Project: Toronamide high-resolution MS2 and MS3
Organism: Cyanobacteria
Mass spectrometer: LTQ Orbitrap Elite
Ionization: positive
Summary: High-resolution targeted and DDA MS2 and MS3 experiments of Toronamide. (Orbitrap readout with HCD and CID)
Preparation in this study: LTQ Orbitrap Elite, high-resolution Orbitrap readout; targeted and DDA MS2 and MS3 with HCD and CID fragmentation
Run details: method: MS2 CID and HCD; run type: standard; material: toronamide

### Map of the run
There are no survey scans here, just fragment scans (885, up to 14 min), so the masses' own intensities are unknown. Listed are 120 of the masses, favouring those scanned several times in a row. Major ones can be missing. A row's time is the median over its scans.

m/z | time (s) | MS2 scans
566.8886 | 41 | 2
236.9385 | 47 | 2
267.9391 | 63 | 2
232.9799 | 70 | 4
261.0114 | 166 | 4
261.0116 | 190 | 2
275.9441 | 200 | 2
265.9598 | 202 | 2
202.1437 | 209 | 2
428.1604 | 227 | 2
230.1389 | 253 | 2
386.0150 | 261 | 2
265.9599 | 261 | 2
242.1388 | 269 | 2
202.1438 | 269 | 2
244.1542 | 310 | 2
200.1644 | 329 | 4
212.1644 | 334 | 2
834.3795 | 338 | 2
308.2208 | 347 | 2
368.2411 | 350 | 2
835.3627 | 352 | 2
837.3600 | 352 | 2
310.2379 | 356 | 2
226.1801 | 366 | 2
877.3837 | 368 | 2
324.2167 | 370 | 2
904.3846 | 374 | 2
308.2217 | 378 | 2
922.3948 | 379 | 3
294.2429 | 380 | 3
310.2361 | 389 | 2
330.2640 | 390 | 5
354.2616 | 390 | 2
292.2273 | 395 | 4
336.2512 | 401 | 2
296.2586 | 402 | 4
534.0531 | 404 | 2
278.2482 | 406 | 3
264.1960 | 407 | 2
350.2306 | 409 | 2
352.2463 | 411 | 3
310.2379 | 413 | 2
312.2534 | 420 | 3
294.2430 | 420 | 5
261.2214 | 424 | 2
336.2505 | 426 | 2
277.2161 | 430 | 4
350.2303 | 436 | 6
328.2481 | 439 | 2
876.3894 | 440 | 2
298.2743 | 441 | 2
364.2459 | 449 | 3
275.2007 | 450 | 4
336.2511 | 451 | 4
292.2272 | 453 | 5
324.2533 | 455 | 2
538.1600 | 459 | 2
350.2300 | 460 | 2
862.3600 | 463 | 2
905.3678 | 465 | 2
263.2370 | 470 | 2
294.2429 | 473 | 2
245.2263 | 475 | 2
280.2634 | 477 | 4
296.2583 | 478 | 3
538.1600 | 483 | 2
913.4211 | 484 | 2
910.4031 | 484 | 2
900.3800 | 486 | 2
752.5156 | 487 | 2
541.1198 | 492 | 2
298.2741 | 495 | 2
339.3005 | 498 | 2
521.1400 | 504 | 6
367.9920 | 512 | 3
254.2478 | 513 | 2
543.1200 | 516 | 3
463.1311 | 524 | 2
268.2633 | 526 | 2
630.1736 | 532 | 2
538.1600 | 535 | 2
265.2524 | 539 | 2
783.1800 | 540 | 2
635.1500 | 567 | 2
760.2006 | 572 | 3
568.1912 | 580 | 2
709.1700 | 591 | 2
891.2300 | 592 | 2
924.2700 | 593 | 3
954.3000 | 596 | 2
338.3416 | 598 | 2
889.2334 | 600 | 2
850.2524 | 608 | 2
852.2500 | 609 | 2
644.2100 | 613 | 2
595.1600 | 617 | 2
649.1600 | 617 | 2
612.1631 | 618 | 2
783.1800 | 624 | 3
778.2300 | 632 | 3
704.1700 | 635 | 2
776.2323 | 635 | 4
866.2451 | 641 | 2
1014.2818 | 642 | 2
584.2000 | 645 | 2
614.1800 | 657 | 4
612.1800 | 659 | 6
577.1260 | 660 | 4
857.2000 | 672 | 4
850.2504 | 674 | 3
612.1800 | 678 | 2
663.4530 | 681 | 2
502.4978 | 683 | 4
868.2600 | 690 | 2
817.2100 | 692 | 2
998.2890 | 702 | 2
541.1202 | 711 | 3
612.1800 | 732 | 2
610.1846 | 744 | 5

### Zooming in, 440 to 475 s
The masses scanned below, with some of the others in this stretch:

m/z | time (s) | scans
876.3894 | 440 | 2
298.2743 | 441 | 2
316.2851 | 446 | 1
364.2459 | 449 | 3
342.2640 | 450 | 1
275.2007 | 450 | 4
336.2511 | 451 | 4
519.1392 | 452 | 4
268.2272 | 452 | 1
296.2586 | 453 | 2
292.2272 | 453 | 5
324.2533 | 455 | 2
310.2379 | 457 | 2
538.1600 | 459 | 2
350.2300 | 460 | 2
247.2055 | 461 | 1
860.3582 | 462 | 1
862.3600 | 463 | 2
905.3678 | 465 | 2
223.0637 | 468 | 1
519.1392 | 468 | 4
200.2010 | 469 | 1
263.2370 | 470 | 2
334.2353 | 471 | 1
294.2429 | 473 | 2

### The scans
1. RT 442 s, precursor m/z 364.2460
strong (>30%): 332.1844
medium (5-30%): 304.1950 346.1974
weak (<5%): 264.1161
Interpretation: Ion formula probably C19H35NNaO4+. This scan alone may not settle the call. Much of the strong signal is not assigned to this ion.

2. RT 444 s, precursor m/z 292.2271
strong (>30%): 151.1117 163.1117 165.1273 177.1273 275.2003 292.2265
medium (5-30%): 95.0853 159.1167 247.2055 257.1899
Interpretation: Ion formula probably C18H30NO2+. Confidence 0.79.
Peak assignments: 292.2265 C18H30NO2+ precursor | 275.2003 C18H27O2+ loss of NH3 | 257.1899 C18H25O+ loss of H2O + NH3 | 247.2055 C17H27O+ loss of CH3NO | 177.1273 C12H17O+ | 165.1273 C11H17O+ | 163.1117 C11H15O+ | 159.1167 C12H15+ | 151.1117 C10H15O+ | 95.0853 C7H11+

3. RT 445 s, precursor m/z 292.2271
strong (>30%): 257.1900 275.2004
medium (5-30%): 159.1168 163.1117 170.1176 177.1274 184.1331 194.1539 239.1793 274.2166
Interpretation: Composition C18H30NO2+; not identified further. Confidence 1.00.
Peak assignments: 275.2004 C18H27O2+ loss of NH3 | 274.2166 C18H28NO+ loss of H2O | 257.1900 C18H25O+ loss of H2O + NH3 | 239.1793 C18H23+ loss of 2 H2O + NH3 | 194.1539 C12H20NO+ loss of C6H10O | 184.1331 C10H18NO2+ | 177.1274 C12H17O+ | 170.1176 C9H16NO2+ | 163.1117 C11H15O+ | 159.1168 C12H15+

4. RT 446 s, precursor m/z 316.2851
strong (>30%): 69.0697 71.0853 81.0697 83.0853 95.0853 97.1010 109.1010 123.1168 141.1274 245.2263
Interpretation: Composition C18H38NO3+; not identified further. Confidence 1.00.
Peak assignments: 245.2263 C18H29+ | 141.1274 C9H17O+ | 123.1168 C9H15+ | 109.1010 C8H13+ | 97.1010 C7H13+ | 95.0853 C7H11+ | 83.0853 C6H11+ | 81.0697 C6H9+ | 71.0853 C5H11+ | 69.0697 C5H9+
Structure candidates for C18H34O3 [M+NH4]+, most likely first: FA 18:1+1O, CCCCCCCCC1OC1CCCCCCCC(=O)O, p=0.50 | not listed, p=0.50

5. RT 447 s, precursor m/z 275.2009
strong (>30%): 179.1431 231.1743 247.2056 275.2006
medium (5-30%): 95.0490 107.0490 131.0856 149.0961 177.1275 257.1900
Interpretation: Composition C18H27O2+; not identified further. Confidence 0.99.
Peak assignments: 275.2006 C18H27O2+ precursor | 257.1900 C18H25O+ loss of H2O | 247.2056 C17H27O+ loss of CO | 231.1743 C16H23O+ loss of C2H4O | 179.1431 C12H19O+ loss of C6H8O | 177.1275 C12H17O+ loss of C6H10O | 149.0961 C10H13O+ | 131.0856 C10H11+ | 107.0490 C7H7O+ | 95.0490 C6H7O+

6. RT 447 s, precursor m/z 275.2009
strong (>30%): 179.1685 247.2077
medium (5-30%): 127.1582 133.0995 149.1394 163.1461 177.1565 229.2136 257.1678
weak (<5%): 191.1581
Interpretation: Composition C18H27O2+; not identified further. This scan alone may not settle the call.

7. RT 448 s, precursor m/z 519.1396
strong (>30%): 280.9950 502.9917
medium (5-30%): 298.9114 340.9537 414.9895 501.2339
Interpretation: Likely siloxane background ion. This scan alone may not settle the call. Confidence 0.93.

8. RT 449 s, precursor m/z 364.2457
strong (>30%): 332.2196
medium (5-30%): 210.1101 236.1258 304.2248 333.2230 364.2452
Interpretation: Ion formula probably C19H35NNaO4+. Confidence 0.81.
Peak assignments: 364.2452 C19H35NNaO4+ precursor | 332.2196 C18H31NNaO3+ loss of CH4O | 304.2248 C17H31NNaO2+ loss of C2H4O2 | 236.1258 C11H19NNaO3+ | 210.1101 C9H17NNaO3+

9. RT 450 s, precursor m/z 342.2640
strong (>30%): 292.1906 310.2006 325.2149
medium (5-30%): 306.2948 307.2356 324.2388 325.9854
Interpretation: Composition C19H36NO4+; not identified further. This scan alone may not settle the call. Much of the strong signal is not assigned to this ion.

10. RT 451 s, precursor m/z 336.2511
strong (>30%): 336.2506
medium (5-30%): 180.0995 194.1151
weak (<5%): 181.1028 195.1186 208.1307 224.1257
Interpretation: Composition C18H35NNaO3+; not identified further. This ion alone may not settle the call. Confidence 0.98.
Peak assignments: 336.2506 C18H35NNaO3+ precursor | 224.1257 C10H19NNaO3+ | 208.1307 C10H19NNaO2+ | 194.1151 C9H17NNaO2+ | 180.0995 C8H15NNaO2+

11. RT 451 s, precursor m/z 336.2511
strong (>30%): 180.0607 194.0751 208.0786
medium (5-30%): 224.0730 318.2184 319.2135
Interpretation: Ion formula probably C18H35NNaO3+. This scan alone may not settle the call. Much of the strong signal is not assigned to this ion.

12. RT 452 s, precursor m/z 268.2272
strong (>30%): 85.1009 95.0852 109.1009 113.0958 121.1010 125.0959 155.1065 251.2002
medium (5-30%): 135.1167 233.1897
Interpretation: Composition C16H30NO2+; not identified further. Confidence 0.99.
Peak assignments: 251.2002 C16H27O2+ loss of NH3 | 233.1897 C16H25O+ loss of H2O + NH3 | 155.1065 C9H15O2+ | 135.1167 C10H15+ | 125.0959 C8H13O+ | 121.1010 C9H13+ | 113.0958 C7H13O+ | 109.1009 C8H13+ | 95.0852 C7H11+ | 85.1009 C6H13+

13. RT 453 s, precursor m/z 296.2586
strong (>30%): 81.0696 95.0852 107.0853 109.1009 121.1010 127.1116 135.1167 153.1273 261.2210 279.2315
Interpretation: Composition C18H34NO2+; not identified further. Confidence 0.98.
Peak assignments: 279.2315 C18H31O2+ loss of NH3 | 261.2210 C18H29O+ loss of H2O + NH3 | 153.1273 C10H17O+ | 135.1167 C10H15+ | 127.1116 C8H15O+ | 121.1010 C9H13+ | 109.1009 C8H13+ | 107.0853 C8H11+ | 95.0852 C7H11+ | 81.0696 C6H9+

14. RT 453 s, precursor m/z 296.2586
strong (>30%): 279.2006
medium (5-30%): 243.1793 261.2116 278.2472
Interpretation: Composition C18H34NO2+; not identified further. This scan alone may not settle the call. Much of the strong signal is not assigned to this ion.

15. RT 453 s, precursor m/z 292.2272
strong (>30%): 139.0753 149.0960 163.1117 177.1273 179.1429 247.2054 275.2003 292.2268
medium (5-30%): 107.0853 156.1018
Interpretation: Ion formula probably C18H30NO2+. Confidence 0.81.
Peak assignments: 292.2268 C18H30NO2+ precursor | 275.2003 C18H27O2+ loss of NH3 | 247.2054 C17H27O+ loss of CH3NO | 179.1429 C12H19O+ | 177.1273 C12H17O+ | 163.1117 C11H15O+ | 156.1018 C8H14NO2+ | 149.0960 C10H13O+ | 139.0753 C8H11O2+ | 107.0853 C8H11+

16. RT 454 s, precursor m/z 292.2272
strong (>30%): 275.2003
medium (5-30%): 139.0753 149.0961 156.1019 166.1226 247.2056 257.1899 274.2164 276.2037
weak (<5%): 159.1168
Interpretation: Composition C18H30NO2+; not identified further. Confidence 0.97.
Peak assignments: 275.2003 C18H27O2+ loss of NH3 | 274.2164 C18H28NO+ loss of H2O | 257.1899 C18H25O+ loss of H2O + NH3 | 247.2056 C17H27O+ loss of CH3NO | 166.1226 C10H16NO+ | 159.1168 C12H15+ | 156.1019 C8H14NO2+ | 149.0961 C10H13O+ | 139.0753 C8H11O2+

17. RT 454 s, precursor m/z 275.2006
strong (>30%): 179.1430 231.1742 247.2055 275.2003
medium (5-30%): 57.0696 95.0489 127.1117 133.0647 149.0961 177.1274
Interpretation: Composition C18H27O2+; not identified further. Confidence 0.99.
Peak assignments: 275.2003 C18H27O2+ precursor | 247.2055 C17H27O+ loss of CO | 231.1742 C16H23O+ loss of C2H4O | 179.1430 C12H19O+ loss of C6H8O | 177.1274 C12H17O+ loss of C6H10O | 149.0961 C10H13O+ | 133.0647 C9H9O+ | 127.1117 C8H15O+ | 95.0489 C6H7O+ | 57.0696 C4H9+

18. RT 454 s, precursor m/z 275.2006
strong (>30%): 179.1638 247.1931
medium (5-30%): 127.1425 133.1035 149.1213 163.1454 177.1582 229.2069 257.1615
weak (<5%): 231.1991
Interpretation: Composition C18H27O2+; not identified further. This scan alone may not settle the call. Much of the strong signal is not assigned to this ion.

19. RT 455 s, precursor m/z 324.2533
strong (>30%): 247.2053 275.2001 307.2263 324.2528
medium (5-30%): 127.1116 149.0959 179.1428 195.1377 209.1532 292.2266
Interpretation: Composition C19H34NO3+; not identified further. Confidence 1.00.
Peak assignments: 324.2528 C19H34NO3+ precursor | 307.2263 C19H31O3+ loss of NH3 | 292.2266 C18H30NO2+ loss of CH4O | 275.2001 C18H27O2+ | 247.2053 C17H27O+ loss of C2H7NO2 | 209.1532 C13H21O2+ | 195.1377 C12H19O2+ | 179.1428 C12H19O+ | 149.0959 C10H13O+ | 127.1116 C8H15O+

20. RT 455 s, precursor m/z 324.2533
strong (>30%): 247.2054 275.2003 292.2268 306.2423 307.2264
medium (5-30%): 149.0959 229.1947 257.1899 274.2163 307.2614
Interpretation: Composition C19H34NO3+; not identified further. Confidence 1.00.
Peak assignments: 307.2264 C19H31O3+ loss of NH3 | 306.2423 C19H32NO2+ loss of H2O | 292.2268 C18H30NO2+ loss of CH4O | 275.2003 C18H27O2+ | 274.2163 C18H28NO+ | 257.1899 C18H25O+ | 247.2054 C17H27O+ loss of C2H7NO2 | 229.1947 C17H25+ | 149.0959 C10H13O+

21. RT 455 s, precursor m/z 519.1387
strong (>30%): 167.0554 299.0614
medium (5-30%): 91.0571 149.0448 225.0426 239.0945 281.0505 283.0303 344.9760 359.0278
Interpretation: Likely siloxane background ion. Confidence 0.95.

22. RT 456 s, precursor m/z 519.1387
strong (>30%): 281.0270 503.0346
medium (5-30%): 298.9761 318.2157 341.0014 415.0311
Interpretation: Likely siloxane background ion. This scan alone may not settle the call. Confidence 0.93.

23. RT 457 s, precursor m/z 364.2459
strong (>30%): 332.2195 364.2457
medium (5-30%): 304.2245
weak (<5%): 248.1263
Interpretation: Ion formula probably C19H35NNaO4+. Confidence 0.81.
Peak assignments: 364.2457 C19H35NNaO4+ precursor | 332.2195 C18H31NNaO3+ loss of CH4O | 304.2245 C17H31NNaO2+ loss of C2H4O2 | 248.1263 C12H19NNaO3+

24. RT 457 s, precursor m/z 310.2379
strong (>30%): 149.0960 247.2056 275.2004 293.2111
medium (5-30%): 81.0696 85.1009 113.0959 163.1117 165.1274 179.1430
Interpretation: Composition C18H32NO3+; not identified further. Confidence 1.00.
Peak assignments: 293.2111 C18H29O3+ loss of NH3 | 275.2004 C18H27O2+ loss of H2O + NH3 | 247.2056 C17H27O+ loss of CH5NO2 | 179.1430 C12H19O+ | 165.1274 C11H17O+ | 163.1117 C11H15O+ | 149.0960 C10H13O+ | 113.0959 C7H13O+ | 85.1009 C6H13+ | 81.0696 C6H9+

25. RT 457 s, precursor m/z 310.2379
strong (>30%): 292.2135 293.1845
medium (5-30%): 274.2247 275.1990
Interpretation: Composition C18H32NO3+; not identified further. This scan alone may not settle the call. Much of the strong signal is not assigned to this ion.

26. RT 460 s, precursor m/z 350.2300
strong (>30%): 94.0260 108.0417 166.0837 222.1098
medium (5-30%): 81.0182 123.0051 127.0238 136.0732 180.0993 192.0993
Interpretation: Likely formula C18H33NO4 ([M+Na]+, ion C18H33NNaO4+). Confidence 0.78.
Peak assignments: 222.1098 C10H17NNaO3+ | 192.0993 C9H15NNaO2+ | 180.0993 C8H15NNaO2+ | 166.0837 C7H13NNaO2+ | 136.0732 C6H11NNaO+ | 123.0051 C4H4NaO3+ | 108.0417 C4H7NNaO+ | 94.0260 C3H5NNaO+

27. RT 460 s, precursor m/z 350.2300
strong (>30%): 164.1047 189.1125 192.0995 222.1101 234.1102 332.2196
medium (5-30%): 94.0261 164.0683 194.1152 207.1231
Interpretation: Likely formula C18H33NO4 ([M+Na]+, ion C18H33NNaO4+). This scan alone may not settle the call. Confidence 0.75.
Peak assignments: 332.2196 C18H31NNaO3+ loss of H2O | 234.1102 C11H17NNaO3+ | 222.1101 C10H17NNaO3+ | 194.1152 C9H17NNaO2+ | 192.0995 C9H15NNaO2+ | 189.1125 C9H17O4+ | 164.1047 C8H15NNaO+ | 164.0683 C7H11NNaO2+ | 94.0261 C3H5NNaO+

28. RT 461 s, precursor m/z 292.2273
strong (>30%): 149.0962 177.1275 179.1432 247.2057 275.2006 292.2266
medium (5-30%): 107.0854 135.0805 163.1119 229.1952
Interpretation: Ion formula probably C18H30NO2+. Confidence 0.81.
Peak assignments: 292.2266 C18H30NO2+ precursor | 275.2006 C18H27O2+ loss of NH3 | 247.2057 C17H27O+ loss of CH3NO | 229.1952 C17H25+ loss of CH5NO2 | 179.1432 C12H19O+ | 177.1275 C12H17O+ | 163.1119 C11H15O+ | 149.0962 C10H13O+ | 135.0805 C9H11O+ | 107.0854 C8H11+

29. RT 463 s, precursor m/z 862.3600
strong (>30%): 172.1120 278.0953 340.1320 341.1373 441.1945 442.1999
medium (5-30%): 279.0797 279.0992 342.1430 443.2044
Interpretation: By mass alone: 172.1120 C12H14N+. No formula scored well. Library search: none.

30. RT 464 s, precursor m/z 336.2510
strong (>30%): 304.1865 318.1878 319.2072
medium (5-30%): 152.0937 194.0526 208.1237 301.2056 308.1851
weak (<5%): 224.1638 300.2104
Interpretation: Ion formula probably C18H35NNaO3+. This ion alone may not settle the call. Much of the strong signal is not assigned to this ion.

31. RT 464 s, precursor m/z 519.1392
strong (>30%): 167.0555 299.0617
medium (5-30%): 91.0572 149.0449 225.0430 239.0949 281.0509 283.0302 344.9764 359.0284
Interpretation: Likely siloxane background ion. Confidence 0.95.

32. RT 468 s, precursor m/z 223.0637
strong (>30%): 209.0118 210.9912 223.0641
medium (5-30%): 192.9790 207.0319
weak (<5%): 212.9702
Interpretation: Likely metal adduct ion. Confidence 0.68.

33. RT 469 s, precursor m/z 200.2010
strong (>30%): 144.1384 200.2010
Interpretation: Likely formula C12H25NO ([M+H]+, ion C12H26NO+). Confidence 0.90.
Peak assignments: 200.2010 C12H26NO+ precursor | 144.1384 C8H18NO+ loss of C4H8
Structure candidates for C12H25NO [M+H]+, most likely first: N-isobutyloctanamide, CCCCCCCC(=O)NCC(C)C, p=0.28 | N-butyloctanamide, CCCCCCCC(=O)NCCCC, p=0.10 | not listed, p=0.62

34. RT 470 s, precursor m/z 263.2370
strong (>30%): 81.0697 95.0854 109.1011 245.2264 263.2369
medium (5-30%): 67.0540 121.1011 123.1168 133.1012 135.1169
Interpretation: Composition C18H31O+; not identified further. Confidence 1.00. Likely class: Fatty Acyls.
Peak assignments: 263.2369 C18H31O+ precursor | 245.2264 C18H29+ loss of H2O | 135.1169 C10H15+ | 133.1012 C10H13+ | 123.1168 C9H15+ | 121.1011 C9H13+ | 109.1011 C8H13+ | 95.0854 C7H11+ | 81.0697 C6H9+ | 67.0540 C5H7+

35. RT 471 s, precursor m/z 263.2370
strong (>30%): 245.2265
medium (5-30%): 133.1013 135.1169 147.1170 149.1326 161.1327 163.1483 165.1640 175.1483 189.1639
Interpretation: Composition C18H31O+; not identified further. Confidence 1.00.
Peak assignments: 245.2265 C18H29+ loss of H2O | 189.1639 C14H21+ loss of C4H10O | 175.1483 C13H19+ loss of C5H12O | 165.1640 C12H21+ loss of C6H10O | 163.1483 C12H19+ | 161.1327 C12H17+ | 149.1326 C11H17+ | 147.1170 C11H15+ | 135.1169 C10H15+ | 133.1013 C10H13+

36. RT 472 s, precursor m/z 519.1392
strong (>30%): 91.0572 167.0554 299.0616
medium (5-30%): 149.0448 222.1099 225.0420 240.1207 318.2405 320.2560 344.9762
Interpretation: Likely siloxane background ion. Confidence 0.95.

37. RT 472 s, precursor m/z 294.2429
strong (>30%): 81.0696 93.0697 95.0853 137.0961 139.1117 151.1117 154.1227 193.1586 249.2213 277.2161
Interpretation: Composition C18H32NO2+; not identified further. Confidence 0.97.
Peak assignments: 277.2161 C18H29O2+ loss of NH3 | 249.2213 C17H29O+ loss of CH3NO | 193.1586 C13H21O+ | 154.1227 C9H16NO+ | 151.1117 C10H15O+ | 139.1117 C9H15O+ | 137.0961 C9H13O+ | 95.0853 C7H11+ | 93.0697 C7H9+ | 81.0696 C6H9+

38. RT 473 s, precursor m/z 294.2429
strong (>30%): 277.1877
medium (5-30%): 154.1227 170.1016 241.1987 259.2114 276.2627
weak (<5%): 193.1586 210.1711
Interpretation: Ion formula probably C18H32NO2+. Much of the strong signal is not assigned to this ion.

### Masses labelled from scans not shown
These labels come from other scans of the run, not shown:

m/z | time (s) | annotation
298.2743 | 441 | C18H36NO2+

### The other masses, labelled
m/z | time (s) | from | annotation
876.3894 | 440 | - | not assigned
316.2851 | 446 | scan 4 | C18H38NO3+
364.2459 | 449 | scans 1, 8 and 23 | tentatively C19H35NNaO4+ (the spectrum may be mixed)
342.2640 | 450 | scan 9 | probably C19H36NO4+ (the spectrum may be mixed)
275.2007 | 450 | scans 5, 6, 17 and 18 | C18H27O2+
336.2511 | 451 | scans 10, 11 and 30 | probably C18H35NNaO3+
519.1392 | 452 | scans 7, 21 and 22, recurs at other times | probably a siloxane background ion (perhaps background, or a peak's tail)
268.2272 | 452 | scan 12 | C16H30NO2+
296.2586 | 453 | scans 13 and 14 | C18H34NO2+
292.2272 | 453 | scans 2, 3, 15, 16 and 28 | tentatively C18H30NO2+
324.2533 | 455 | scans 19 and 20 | C19H34NO3+
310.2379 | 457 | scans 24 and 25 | C18H32NO3+
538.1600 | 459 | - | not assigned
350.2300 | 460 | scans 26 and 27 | probably C18H33NO4 [M+Na]+
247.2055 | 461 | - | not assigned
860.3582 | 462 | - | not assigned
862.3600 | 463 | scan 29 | not assigned
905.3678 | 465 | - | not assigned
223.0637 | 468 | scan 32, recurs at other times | probably a metal adduct ion (perhaps background, or a peak's tail)
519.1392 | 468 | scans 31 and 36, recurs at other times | probably a siloxane background ion (perhaps background, or a peak's tail)
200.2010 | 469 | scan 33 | probably C12H25NO [M+H]+
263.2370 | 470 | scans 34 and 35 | C18H31O+
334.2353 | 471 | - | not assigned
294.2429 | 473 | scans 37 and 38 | C18H32NO2+